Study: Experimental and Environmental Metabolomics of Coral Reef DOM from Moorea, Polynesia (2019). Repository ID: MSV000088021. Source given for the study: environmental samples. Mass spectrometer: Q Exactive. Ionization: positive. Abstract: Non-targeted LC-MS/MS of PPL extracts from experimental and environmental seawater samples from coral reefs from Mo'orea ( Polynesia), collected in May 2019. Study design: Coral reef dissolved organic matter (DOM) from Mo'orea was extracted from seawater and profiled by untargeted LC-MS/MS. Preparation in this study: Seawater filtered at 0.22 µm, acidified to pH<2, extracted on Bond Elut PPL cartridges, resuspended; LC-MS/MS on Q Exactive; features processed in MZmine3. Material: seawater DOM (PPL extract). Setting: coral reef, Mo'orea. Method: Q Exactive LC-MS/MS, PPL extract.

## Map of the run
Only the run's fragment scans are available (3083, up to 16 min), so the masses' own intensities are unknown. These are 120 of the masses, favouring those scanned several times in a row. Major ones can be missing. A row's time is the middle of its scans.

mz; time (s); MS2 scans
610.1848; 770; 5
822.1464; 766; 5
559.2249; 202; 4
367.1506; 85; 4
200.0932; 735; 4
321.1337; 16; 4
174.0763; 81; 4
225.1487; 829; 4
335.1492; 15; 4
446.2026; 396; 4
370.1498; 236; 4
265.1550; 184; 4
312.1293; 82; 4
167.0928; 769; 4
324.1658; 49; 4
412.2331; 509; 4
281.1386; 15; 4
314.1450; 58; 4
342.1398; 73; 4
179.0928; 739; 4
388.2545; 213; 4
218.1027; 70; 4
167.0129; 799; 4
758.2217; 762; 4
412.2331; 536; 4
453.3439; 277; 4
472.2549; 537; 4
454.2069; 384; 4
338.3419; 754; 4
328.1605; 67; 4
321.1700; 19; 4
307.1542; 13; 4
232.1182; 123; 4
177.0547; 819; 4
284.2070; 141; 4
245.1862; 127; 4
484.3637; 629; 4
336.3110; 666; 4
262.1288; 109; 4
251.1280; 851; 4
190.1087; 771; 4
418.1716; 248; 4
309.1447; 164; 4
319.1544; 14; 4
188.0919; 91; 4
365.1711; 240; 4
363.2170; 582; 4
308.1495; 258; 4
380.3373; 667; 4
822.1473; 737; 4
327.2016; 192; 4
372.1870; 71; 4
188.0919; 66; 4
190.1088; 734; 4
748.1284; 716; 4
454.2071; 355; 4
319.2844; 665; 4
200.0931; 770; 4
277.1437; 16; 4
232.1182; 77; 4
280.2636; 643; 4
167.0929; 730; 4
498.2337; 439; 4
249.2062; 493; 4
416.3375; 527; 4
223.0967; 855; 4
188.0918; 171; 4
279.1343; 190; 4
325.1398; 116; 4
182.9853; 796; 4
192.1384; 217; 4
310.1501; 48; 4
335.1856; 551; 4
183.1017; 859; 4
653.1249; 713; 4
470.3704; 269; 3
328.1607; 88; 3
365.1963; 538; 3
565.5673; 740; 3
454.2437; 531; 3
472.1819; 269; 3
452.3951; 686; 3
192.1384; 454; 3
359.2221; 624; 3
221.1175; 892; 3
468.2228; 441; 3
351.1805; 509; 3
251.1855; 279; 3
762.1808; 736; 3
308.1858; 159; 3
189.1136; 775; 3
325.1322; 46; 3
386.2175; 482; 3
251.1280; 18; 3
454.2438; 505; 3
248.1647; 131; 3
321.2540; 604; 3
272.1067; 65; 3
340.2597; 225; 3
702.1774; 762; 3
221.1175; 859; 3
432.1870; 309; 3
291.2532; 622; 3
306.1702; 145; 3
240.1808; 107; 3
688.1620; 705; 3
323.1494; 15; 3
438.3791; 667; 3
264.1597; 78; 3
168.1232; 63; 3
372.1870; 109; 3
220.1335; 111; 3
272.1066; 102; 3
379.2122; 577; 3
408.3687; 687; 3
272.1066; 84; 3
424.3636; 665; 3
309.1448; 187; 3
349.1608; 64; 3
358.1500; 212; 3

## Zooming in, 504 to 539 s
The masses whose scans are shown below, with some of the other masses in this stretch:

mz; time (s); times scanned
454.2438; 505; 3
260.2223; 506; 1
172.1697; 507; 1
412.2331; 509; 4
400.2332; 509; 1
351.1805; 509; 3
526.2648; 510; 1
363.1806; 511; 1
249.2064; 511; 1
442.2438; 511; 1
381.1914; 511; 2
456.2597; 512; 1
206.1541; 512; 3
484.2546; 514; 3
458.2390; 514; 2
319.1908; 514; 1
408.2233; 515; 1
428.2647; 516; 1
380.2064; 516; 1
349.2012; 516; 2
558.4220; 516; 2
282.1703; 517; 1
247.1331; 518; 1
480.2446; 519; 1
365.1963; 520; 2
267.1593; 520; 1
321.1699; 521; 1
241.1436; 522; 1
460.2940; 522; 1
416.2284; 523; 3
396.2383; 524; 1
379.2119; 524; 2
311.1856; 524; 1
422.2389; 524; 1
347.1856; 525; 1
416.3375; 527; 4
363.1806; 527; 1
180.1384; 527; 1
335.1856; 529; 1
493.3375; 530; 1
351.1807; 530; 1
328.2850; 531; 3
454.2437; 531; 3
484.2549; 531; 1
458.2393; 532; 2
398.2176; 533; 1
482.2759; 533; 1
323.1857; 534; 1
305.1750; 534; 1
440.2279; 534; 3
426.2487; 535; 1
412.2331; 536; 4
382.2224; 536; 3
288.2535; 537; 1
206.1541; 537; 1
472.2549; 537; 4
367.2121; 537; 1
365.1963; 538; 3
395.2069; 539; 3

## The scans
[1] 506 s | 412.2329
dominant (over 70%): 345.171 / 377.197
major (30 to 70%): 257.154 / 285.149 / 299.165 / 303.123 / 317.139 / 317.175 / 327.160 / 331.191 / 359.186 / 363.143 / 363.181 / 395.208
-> Ion C21H34NO7+, likely [M+NH4]+ of C21H30O7; structure open. Confidence 1.00.
Peak assignments: 395.208 = C21H31O7+ (loss of NH3); 377.197 = C21H29O6+ (loss of H2O + NH3); 363.181 = C20H27O6+; 359.186 = C21H27O5+ (loss of 2 H2O + NH3); 345.171 = C20H25O5+; 331.191 = C20H27O4+; 327.160 = C20H23O4+; 317.175 = C19H25O4+; 317.139 = C18H21O5+; 299.165 = C19H23O3+; 285.149 = C18H21O3+

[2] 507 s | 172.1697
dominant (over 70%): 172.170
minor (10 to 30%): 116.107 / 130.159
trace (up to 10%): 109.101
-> Ion C10H22NO+, likely [M+H]+ of C10H21NO; structure open. Confidence 0.98. Likely class: Carboxylic acids and derivatives.
Peak assignments: 172.170 = C10H22NO+ (precursor); 130.159 = C8H20N+ (loss of C2H2O); 116.107 = C6H14NO+ (loss of C4H8)
Candidates for C10H21NO [M+H]+, with the chance of each: N,N-Dibutylacetamide, CCCCN(CCCC)C(C)=O 0.17; something else 0.83

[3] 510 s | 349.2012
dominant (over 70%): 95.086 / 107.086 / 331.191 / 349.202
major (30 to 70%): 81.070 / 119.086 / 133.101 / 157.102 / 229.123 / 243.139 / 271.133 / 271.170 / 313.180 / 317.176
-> Ion formula C20H29O5+; adduct and structure open. Confidence 1.00.
Peak assignments: 349.202 = C20H29O5+ (precursor); 331.191 = C20H27O4+ (loss of H2O); 317.176 = C19H25O4+ (loss of CH4O); 313.180 = C20H25O3+ (loss of 2 H2O); 271.170 = C18H23O2+ (loss of C2H6O3); 271.133 = C17H19O3+; 243.139 = C16H19O2+; 229.123 = C15H17O2+; 157.102 = C12H13+; 133.101 = C10H13+; 119.086 = C9H11+; 107.086 = C8H11+; 95.086 = C7H11+; 81.070 = C6H9+

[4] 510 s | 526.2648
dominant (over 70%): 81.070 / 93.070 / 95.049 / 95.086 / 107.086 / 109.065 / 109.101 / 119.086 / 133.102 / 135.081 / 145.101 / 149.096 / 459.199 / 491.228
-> Ion formula C26H40NO10+; adduct and structure open. Confidence 0.99.
Peak assignments: 491.228 = C26H35O9+ (loss of H2O + NH3); 149.096 = C10H13O+; 145.101 = C11H13+; 135.081 = C9H11O+; 133.102 = C10H13+; 119.086 = C9H11+; 109.101 = C8H13+; 109.065 = C7H9O+; 107.086 = C8H11+; 95.086 = C7H11+; 95.049 = C6H7O+; 93.070 = C7H9+; 81.070 = C6H9+

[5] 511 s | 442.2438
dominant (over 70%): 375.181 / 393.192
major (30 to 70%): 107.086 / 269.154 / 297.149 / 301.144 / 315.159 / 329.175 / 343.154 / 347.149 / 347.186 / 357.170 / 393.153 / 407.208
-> Ion C22H36NO8+, likely [M+NH4]+ of C22H32O8; structure open. Confidence 0.96.
Peak assignments: 407.208 = C22H31O7+ (loss of H2O + NH3); 393.192 = C21H29O7+; 375.181 = C21H27O6+; 357.170 = C21H25O5+; 347.186 = C20H27O5+; 347.149 = C19H23O6+; 343.154 = C20H23O5+; 329.175 = C20H25O4+; 315.159 = C19H23O4+; 297.149 = C19H21O3+; 107.086 = C8H11+

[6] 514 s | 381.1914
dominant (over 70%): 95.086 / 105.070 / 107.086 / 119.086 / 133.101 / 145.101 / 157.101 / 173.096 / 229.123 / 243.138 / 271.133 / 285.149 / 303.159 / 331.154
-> Ion formula C20H29O7+; adduct and structure open. Confidence 1.00.
Peak assignments: 331.154 = C19H23O5+; 303.159 = C18H23O4+ (loss of C2H6O3); 285.149 = C18H21O3+; 271.133 = C17H19O3+; 243.138 = C16H19O2+; 229.123 = C15H17O2+; 173.096 = C12H13O+; 157.101 = C12H13+; 145.101 = C11H13+; 133.101 = C10H13+; 119.086 = C9H11+; 107.086 = C8H11+; 105.070 = C8H9+; 95.086 = C7H11+

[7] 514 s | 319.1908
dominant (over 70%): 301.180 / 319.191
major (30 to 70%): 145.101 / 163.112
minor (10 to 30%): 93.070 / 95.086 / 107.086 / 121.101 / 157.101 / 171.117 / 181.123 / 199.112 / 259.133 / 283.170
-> Ion formula C19H27O4+; adduct and structure open. Confidence 1.00.
Peak assignments: 319.191 = C19H27O4+ (precursor); 301.180 = C19H25O3+ (loss of H2O); 283.170 = C19H23O2+ (loss of 2 H2O); 259.133 = C16H19O3+ (loss of C3H8O); 199.112 = C14H15O+; 181.123 = C11H17O2+; 171.117 = C13H15+; 163.112 = C11H15O+; 157.101 = C12H13+; 145.101 = C11H13+; 121.101 = C9H13+; 107.086 = C8H11+; 95.086 = C7H11+; 93.070 = C7H9+

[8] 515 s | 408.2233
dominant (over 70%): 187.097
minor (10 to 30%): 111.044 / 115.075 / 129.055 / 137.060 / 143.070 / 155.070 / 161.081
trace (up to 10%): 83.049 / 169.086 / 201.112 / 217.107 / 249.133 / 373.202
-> Ion C18H34NO9+, likely [M+NH4]+ of C18H30O9; structure open. Confidence 0.97. Likely class: Carboxylic acids and derivatives.
Peak assignments: 249.133 = C11H21O6+; 217.107 = C10H17O5+; 201.112 = C10H17O4+; 187.097 = C9H15O4+; 161.081 = C7H13O4+; 155.070 = C8H11O3+; 143.070 = C7H11O3+; 137.060 = C8H9O2+; 129.055 = C6H9O3+; 115.075 = C6H11O2+; 111.044 = C6H7O2+; 83.049 = C5H7O+
Candidates for C18H30O9 [M+NH4]+, with the chance of each: COC(=O)CCCCC(=O)OCCOCCOC(=O)CCCCC(=O)OC (in silico) 0.16; CCCC(C(=O)OC)C(=O)OCCOCCOC(=O)C(CCC)C(=O)OC 0.05; COC(=O)C(C(=O)OCCOCCOC(=O)C(C(=O)OC)C(C)C)C(C)C 0.05; something else 0.74

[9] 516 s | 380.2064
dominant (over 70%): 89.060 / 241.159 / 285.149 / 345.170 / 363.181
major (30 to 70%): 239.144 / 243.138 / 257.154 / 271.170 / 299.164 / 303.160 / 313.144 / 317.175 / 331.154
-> Ion formula C20H30NO6+; adduct and structure open. Confidence 1.00.
Peak assignments: 363.181 = C20H27O6+ (loss of NH3); 345.170 = C20H25O5+ (loss of H2O + NH3); 331.154 = C19H23O5+; 317.175 = C19H25O4+ (loss of CH5NO2); 313.144 = C19H21O4+; 303.160 = C18H23O4+ (loss of C2H7NO2); 299.164 = C19H23O3+; 285.149 = C18H21O3+; 271.170 = C18H23O2+; 257.154 = C17H21O2+; 243.138 = C16H19O2+; 241.159 = C17H21O+; 239.144 = C17H19O+; 89.060 = C4H9O2+

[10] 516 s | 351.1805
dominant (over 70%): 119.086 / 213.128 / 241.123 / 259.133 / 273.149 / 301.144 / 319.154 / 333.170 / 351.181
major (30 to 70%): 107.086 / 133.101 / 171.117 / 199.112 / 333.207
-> Ion formula C19H27O6+; adduct and structure open. Confidence 1.00.
Peak assignments: 351.181 = C19H27O6+ (precursor); 333.170 = C19H25O5+ (loss of H2O); 319.154 = C18H23O5+ (loss of CH4O); 301.144 = C18H21O4+; 273.149 = C17H21O3+ (loss of C2H6O3); 259.133 = C16H19O3+ (loss of C3H8O3); 241.123 = C16H17O2+; 213.128 = C15H17O+; 199.112 = C14H15O+; 171.117 = C13H15+; 133.101 = C10H13+; 119.086 = C9H11+; 107.086 = C8H11+

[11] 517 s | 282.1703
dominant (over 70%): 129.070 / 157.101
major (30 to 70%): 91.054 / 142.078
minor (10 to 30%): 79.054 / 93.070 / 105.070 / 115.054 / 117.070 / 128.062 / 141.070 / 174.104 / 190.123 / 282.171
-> Ion formula C15H24NO4+; adduct and structure open. Confidence 1.00.
Peak assignments: 282.171 = C15H24NO4+ (precursor); 190.123 = C12H16NO+ (loss of C3H8O3); 174.104 = C12H14O+•; 157.101 = C12H13+; 142.078 = C11H10+•; 141.070 = C11H9+; 129.070 = C10H9+; 128.062 = C10H8+•; 117.070 = C9H9+; 115.054 = C9H7+; 105.070 = C8H9+; 93.070 = C7H9+; 91.054 = C7H7+; 79.054 = C6H7+

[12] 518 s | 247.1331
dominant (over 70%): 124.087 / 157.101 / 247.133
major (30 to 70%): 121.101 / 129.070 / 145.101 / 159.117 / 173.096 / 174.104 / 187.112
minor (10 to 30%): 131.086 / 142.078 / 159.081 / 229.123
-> Ion formula C15H19O3+; adduct and structure open. Confidence 0.99.
Peak assignments: 247.133 = C15H19O3+ (precursor); 229.123 = C15H17O2+ (loss of H2O); 187.112 = C13H15O+ (loss of C2H4O2); 174.104 = C12H14O+•; 173.096 = C12H13O+ (loss of C3H6O2); 159.117 = C12H15+ (loss of C3H4O3); 159.081 = C11H11O+ (loss of C4H8O2); 157.101 = C12H13+ (loss of C3H6O3); 145.101 = C11H13+; 142.078 = C11H10+•; 131.086 = C10H11+; 129.070 = C10H9+; 121.101 = C9H13+

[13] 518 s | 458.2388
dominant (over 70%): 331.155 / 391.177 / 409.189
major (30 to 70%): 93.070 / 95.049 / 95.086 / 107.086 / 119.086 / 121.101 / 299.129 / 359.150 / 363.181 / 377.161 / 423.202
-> Ion C22H36NO9+, likely [M+NH4]+ of C22H32O9; structure open. Confidence 0.96.
Peak assignments: 423.202 = C22H31O8+ (loss of H2O + NH3); 391.177 = C21H27O7+; 377.161 = C20H25O7+; 363.181 = C20H27O6+; 359.150 = C20H23O6+; 331.155 = C19H23O5+; 121.101 = C9H13+; 119.086 = C9H11+; 107.086 = C8H11+; 95.086 = C7H11+; 95.049 = C6H7O+; 93.070 = C7H9+

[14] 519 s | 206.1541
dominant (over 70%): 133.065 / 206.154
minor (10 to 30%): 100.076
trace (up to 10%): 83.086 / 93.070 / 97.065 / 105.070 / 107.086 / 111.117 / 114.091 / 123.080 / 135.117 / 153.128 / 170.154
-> Ion C13H20NO+, likely [M+H]+ of C13H19NO; structure open. Confidence 0.99. Likely class: Benzene and substituted derivatives.
Peak assignments: 206.154 = C13H20NO+ (precursor); 133.065 = C9H9O+ (loss of C4H11N); 100.076 = C5H10NO+

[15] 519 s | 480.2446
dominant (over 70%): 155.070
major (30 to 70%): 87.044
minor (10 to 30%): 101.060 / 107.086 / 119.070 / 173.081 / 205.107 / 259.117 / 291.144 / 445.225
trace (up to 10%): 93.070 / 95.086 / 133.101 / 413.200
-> Ion C21H38NO11+, likely [M+NH4]+ of C21H34O11; structure open. Confidence 0.96.
Peak assignments: 291.144 = C13H23O7+; 259.117 = C12H19O6+; 205.107 = C9H17O5+; 173.081 = C8H13O4+; 155.070 = C8H11O3+; 133.101 = C10H13+; 119.070 = C5H11O3+; 107.086 = C8H11+; 101.060 = C5H9O2+; 95.086 = C7H11+; 93.070 = C7H9+; 87.044 = C4H7O2+

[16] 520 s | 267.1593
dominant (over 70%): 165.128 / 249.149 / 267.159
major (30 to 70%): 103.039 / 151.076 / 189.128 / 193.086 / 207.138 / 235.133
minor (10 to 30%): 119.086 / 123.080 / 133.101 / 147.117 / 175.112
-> Ion formula C15H23O4+; adduct and structure open. Confidence 1.00.
Peak assignments: 267.159 = C15H23O4+ (precursor); 249.149 = C15H21O3+ (loss of H2O); 235.133 = C14H19O3+ (loss of CH4O); 207.138 = C13H19O2+ (loss of C2H4O2); 193.086 = C11H13O3+ (loss of C4H10O); 189.128 = C13H17O+ (loss of C2H6O3); 175.112 = C12H15O+ (loss of C3H8O3); 165.128 = C11H17O+; 151.076 = C9H11O2+; 147.117 = C11H15+; 133.101 = C10H13+; 123.080 = C8H11O+; 119.086 = C9H11+; 103.039 = C4H7O3+

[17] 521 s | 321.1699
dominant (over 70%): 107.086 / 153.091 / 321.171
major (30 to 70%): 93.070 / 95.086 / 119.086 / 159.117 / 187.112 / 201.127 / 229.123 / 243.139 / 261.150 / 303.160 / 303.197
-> Ion C18H25O5+, likely [M+H]+ of C18H24O5; structure open. Confidence 0.86.
Peak assignments: 321.171 = C18H25O5+ (precursor); 303.160 = C18H23O4+ (loss of H2O); 261.150 = C16H21O3+ (loss of C2H4O2); 243.139 = C16H19O2+ (loss of C2H6O3); 229.123 = C15H17O2+ (loss of C3H8O3); 201.127 = C14H17O+; 187.112 = C13H15O+; 159.117 = C12H15+; 153.091 = C9H13O2+; 119.086 = C9H11+; 107.086 = C8H11+; 95.086 = C7H11+; 93.070 = C7H9+

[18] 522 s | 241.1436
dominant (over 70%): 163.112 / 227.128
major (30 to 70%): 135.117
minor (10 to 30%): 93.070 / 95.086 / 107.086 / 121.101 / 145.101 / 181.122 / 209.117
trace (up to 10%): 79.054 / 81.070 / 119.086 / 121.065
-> Ion C13H21O4+, likely [M+H]+ of C13H20O4; structure open. Confidence 0.99.
Peak assignments: 227.128 = C12H19O4+ (loss of CH2); 209.117 = C12H17O3+ (loss of CH4O); 181.122 = C11H17O2+ (loss of C2H4O2); 163.112 = C11H15O+ (loss of C2H6O3); 145.101 = C11H13+; 135.117 = C10H15+; 121.101 = C9H13+; 121.065 = C8H9O+; 119.086 = C9H11+; 107.086 = C8H11+; 95.086 = C7H11+; 93.070 = C7H9+; 81.070 = C6H9+; 79.054 = C6H7+

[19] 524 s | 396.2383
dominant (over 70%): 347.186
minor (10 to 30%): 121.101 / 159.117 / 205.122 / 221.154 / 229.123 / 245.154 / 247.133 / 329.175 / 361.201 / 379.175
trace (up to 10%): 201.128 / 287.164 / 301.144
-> Ion C21H34NO6+, likely [M+NH4]+ of C21H30O6; structure open. Confidence 0.98.
Peak assignments: 361.201 = C21H29O5+ (loss of H2O + NH3); 347.186 = C20H27O5+; 329.175 = C20H25O4+; 301.144 = C18H21O4+; 287.164 = C18H23O3+; 247.133 = C15H19O3+; 245.154 = C16H21O2+; 221.154 = C14H21O2+; 205.122 = C13H17O2+; 201.128 = C14H17O+; 159.117 = C12H15+; 121.101 = C9H13+

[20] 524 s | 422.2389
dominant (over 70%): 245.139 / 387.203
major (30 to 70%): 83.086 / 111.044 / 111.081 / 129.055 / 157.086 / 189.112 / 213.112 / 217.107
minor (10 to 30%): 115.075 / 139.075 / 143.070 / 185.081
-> Ion C19H36NO9+, likely [M+NH4]+ of C19H32O9; structure open. Confidence 1.00.
Peak assignments: 387.203 = C19H31O8+ (loss of H2O + NH3); 245.139 = C12H21O5+; 217.107 = C10H17O5+; 213.112 = C11H17O4+; 189.112 = C9H17O4+; 185.081 = C9H13O4+; 157.086 = C8H13O3+; 143.070 = C7H11O3+; 139.075 = C8H11O2+; 129.055 = C6H9O3+; 115.075 = C6H11O2+; 111.081 = C7H11O+; 111.044 = C6H7O2+; 83.086 = C6H11+

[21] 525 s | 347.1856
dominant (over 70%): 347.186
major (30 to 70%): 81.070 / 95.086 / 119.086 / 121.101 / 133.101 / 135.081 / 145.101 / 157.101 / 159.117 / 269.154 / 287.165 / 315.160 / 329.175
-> Ion formula C20H27O5+; adduct and structure open. Confidence 1.00.
Peak assignments: 347.186 = C20H27O5+ (precursor); 329.175 = C20H25O4+ (loss of H2O); 315.160 = C19H23O4+ (loss of CH4O); 287.165 = C18H23O3+ (loss of C2H4O2); 269.154 = C18H21O2+ (loss of C2H6O3); 159.117 = C12H15+; 157.101 = C12H13+; 145.101 = C11H13+; 135.081 = C9H11O+; 133.101 = C10H13+; 121.101 = C9H13+; 119.086 = C9H11+; 95.086 = C7H11+; 81.070 = C6H9+

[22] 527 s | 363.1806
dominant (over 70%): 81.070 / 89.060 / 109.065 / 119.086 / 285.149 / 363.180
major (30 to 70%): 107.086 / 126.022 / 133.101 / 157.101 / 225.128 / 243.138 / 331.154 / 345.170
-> Ion formula C20H27O6+; adduct and structure open. Confidence 1.00.
Peak assignments: 363.180 = C20H27O6+ (precursor); 345.170 = C20H25O5+ (loss of H2O); 331.154 = C19H23O5+ (loss of CH4O); 285.149 = C18H21O3+ (loss of C2H6O3); 243.138 = C16H19O2+; 225.128 = C16H17O+; 157.101 = C12H13+; 133.101 = C10H13+; 119.086 = C9H11+; 109.065 = C7H9O+; 107.086 = C8H11+; 89.060 = C4H9O2+; 81.070 = C6H9+

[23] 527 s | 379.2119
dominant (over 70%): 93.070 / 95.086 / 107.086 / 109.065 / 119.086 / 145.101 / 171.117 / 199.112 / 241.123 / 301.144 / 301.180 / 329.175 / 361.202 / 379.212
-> Comes out with scan 19, and the two masses fit one molecule, C21H30O6, as [M+NH4]+ there and [M+H]+ here. The ion is then C21H31O6+.
Peak assignments: 379.212 = C21H31O6+ (precursor); 361.202 = C21H29O5+ (loss of H2O); 329.175 = C20H25O4+; 301.180 = C19H25O3+ (loss of C2H6O3); 301.144 = C18H21O4+; 199.112 = C14H15O+; 171.117 = C13H15+; 145.101 = C11H13+; 119.086 = C9H11+; 109.065 = C7H9O+; 107.086 = C8H11+; 95.086 = C7H11+; 93.070 = C7H9+

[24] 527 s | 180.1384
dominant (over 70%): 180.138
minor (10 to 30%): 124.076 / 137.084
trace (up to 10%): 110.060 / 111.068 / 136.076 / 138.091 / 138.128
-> Ion formula C11H18NO+; adduct and structure open. Confidence 1.00.
Peak assignments: 180.138 = C11H18NO+ (precursor); 138.091 = C8H12NO+ (loss of C3H6); 137.084 = C8H11NO+•; 124.076 = C7H10NO+ (loss of C4H8); 110.060 = C6H8NO+ (loss of C5H10)

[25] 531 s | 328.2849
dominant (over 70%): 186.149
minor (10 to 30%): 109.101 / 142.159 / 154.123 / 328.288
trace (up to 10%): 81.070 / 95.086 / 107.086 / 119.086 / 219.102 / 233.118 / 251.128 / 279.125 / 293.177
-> Ion formula C19H38NO3+; adduct and structure open. Confidence 0.96.
Peak assignments: 328.288 = C19H38NO3+ (precursor); 186.149 = C10H20NO2+; 154.123 = C9H16NO+; 142.159 = C9H20N+; 119.086 = C9H11+; 109.101 = C8H13+; 107.086 = C8H11+; 95.086 = C7H11+; 81.070 = C6H9+

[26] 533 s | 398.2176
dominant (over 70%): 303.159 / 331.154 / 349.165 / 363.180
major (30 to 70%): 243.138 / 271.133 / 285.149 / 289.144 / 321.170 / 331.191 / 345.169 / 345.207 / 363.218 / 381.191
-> Ion C20H32NO7+, likely [M+NH4]+ of C20H28O7; structure open. Confidence 0.95.
Peak assignments: 381.191 = C20H29O7+ (loss of NH3); 363.180 = C20H27O6+ (loss of H2O + NH3); 349.165 = C19H25O6+; 345.169 = C20H25O5+ (loss of 2 H2O + NH3); 331.154 = C19H23O5+; 321.170 = C18H25O5+ (loss of C2H7NO2); 303.159 = C18H23O4+; 289.144 = C17H21O4+; 285.149 = C18H21O3+; 271.133 = C17H19O3+

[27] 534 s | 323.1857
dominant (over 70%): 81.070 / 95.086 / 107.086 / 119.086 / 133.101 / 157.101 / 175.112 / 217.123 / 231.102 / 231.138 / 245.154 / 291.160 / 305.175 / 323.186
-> Ion formula C18H27O5+; adduct and structure open. Confidence 1.00.
Peak assignments: 323.186 = C18H27O5+ (precursor); 305.175 = C18H25O4+ (loss of H2O); 291.160 = C17H23O4+ (loss of CH4O); 245.154 = C16H21O2+ (loss of C2H6O3); 231.138 = C15H19O2+ (loss of C3H8O3); 217.123 = C14H17O2+; 175.112 = C12H15O+; 157.101 = C12H13+; 133.101 = C10H13+; 119.086 = C9H11+; 107.086 = C8H11+; 95.086 = C7H11+; 81.070 = C6H9+

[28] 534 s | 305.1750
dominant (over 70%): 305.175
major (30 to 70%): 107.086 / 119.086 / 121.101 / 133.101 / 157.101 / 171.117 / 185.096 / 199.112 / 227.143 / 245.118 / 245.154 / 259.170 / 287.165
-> Ion formula C18H25O4+; adduct and structure open. Confidence 1.00.
Peak assignments: 305.175 = C18H25O4+ (precursor); 287.165 = C18H23O3+ (loss of H2O); 259.170 = C17H23O2+ (loss of CH2O2); 245.154 = C16H21O2+ (loss of C2H4O2); 245.118 = C15H17O3+ (loss of C3H8O); 227.143 = C16H19O+ (loss of C2H6O3); 199.112 = C14H15O+; 185.096 = C13H13O+; 171.117 = C13H15+; 157.101 = C12H13+; 133.101 = C10H13+; 121.101 = C9H13+; 119.086 = C9H11+; 107.086 = C8H11+

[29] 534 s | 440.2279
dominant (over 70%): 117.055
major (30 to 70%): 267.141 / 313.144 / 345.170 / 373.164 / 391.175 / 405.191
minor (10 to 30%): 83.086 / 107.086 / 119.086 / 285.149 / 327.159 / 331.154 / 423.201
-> Ion C22H34NO8+, likely [M+NH4]+ of C22H30O8; structure open. Confidence 0.95.
Peak assignments: 423.201 = C22H31O8+ (loss of NH3); 405.191 = C22H29O7+ (loss of H2O + NH3); 391.175 = C21H27O7+; 373.164 = C21H25O6+; 345.170 = C20H25O5+; 331.154 = C19H23O5+; 327.159 = C20H23O4+; 313.144 = C19H21O4+; 119.086 = C9H11+; 117.055 = C5H9O3+; 107.086 = C8H11+; 83.086 = C6H11+

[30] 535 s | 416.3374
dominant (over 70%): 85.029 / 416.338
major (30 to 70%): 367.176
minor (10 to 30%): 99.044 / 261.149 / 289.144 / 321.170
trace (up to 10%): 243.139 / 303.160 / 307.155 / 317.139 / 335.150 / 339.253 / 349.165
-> [M+H]+ of CAR 16:0;O, C23H45NO5 (rule-based lipid annotation).
Peak assignments: 416.338 = C23H46NO5+ (precursor); 339.253 = C20H35O4+; 99.044 = C5H7O2+; 85.029 = C4H5O2+

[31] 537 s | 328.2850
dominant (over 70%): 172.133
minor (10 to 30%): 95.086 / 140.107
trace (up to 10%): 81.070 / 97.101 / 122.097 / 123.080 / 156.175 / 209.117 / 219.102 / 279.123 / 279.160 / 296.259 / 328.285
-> Ion formula C19H38NO3+; adduct and structure open. Confidence 1.00.
Peak assignments: 328.285 = C19H38NO3+ (precursor); 172.133 = C9H18NO2+; 140.107 = C8H14NO+; 97.101 = C7H13+; 95.086 = C7H11+

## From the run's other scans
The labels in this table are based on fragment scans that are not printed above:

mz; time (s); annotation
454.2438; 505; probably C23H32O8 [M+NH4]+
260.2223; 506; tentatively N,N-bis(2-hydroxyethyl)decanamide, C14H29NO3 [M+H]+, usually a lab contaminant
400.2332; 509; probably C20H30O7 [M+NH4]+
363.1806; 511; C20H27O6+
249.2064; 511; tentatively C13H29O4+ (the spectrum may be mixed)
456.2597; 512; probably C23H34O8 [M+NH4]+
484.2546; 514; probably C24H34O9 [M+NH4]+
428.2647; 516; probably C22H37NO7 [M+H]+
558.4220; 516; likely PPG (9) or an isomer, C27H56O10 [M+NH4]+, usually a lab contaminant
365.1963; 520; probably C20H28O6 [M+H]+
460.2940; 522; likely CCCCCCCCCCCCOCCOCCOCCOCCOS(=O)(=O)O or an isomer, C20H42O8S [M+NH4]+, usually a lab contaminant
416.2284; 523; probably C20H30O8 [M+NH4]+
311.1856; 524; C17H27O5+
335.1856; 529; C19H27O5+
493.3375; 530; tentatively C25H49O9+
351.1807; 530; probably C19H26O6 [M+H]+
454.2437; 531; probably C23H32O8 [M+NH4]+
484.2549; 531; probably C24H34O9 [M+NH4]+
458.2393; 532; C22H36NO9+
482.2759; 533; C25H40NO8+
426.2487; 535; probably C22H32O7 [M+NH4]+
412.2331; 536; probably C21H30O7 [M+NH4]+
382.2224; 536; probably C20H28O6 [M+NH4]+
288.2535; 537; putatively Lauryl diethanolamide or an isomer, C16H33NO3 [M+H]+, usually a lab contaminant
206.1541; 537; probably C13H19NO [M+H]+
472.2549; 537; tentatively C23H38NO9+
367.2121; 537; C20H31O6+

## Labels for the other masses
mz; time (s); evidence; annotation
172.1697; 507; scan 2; probably C10H21NO [M+H]+
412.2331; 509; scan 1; probably C21H30O7 [M+NH4]+
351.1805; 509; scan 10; C19H27O6+
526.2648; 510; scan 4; C26H40NO10+
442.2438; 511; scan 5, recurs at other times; probably C22H32O8 [M+NH4]+ (perhaps background, or a peak's tail)
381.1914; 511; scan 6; C20H29O7+
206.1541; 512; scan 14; probably C13H19NO [M+H]+
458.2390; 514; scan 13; probably C22H32O9 [M+NH4]+
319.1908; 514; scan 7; C19H27O4+
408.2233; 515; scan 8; probably C18H30O9 [M+NH4]+
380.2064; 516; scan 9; C20H30NO6+
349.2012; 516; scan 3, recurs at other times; C20H29O5+ (perhaps background, or a peak's tail)
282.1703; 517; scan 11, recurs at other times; C15H24NO4+ (perhaps background, or a peak's tail)
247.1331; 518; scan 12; C15H19O3+
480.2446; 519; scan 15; probably C21H34O11 [M+NH4]+
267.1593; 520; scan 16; C15H23O4+
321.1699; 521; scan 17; probably C18H24O5 [M+H]+
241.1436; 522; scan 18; probably C13H20O4 [M+H]+
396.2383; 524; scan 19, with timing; probably [M+NH4]+ of the molecule that gives 379.2119 (C21H30O6)
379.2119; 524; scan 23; probably C21H30O6 [M+H]+
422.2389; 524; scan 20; probably C19H32O9 [M+NH4]+
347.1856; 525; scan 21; C20H27O5+
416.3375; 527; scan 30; CAR 16:0;O, C23H45NO5 [M+H]+
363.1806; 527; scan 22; C20H27O6+
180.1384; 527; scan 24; C11H18NO+
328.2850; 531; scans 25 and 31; C19H38NO3+
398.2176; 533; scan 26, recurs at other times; probably C20H28O7 [M+NH4]+ (perhaps background, or a peak's tail)
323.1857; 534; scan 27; C18H27O5+
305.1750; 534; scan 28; C18H25O4+
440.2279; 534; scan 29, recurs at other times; probably C22H30O8 [M+NH4]+ (perhaps background, or a peak's tail)
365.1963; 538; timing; probably [M+H]+ of the molecule that gives 382.2224 (C20H28O6)
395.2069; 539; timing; probably [M+H]+ of the molecule that gives 412.2331 (C21H30O7)

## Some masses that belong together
- At 524 s, 2 masses probably come from one molecule, C21H30O6: 379.2119 [M+H]+ and 396.2383 [M+NH4]+.
- At 536 s, 2 masses probably come from one molecule, C21H30O7: 412.2331 [M+NH4]+ and 395.2069 [M+H]+.
- At 536 s, 2 masses probably come from one molecule, C20H28O6: 382.2224 [M+NH4]+ and 365.1963 [M+H]+.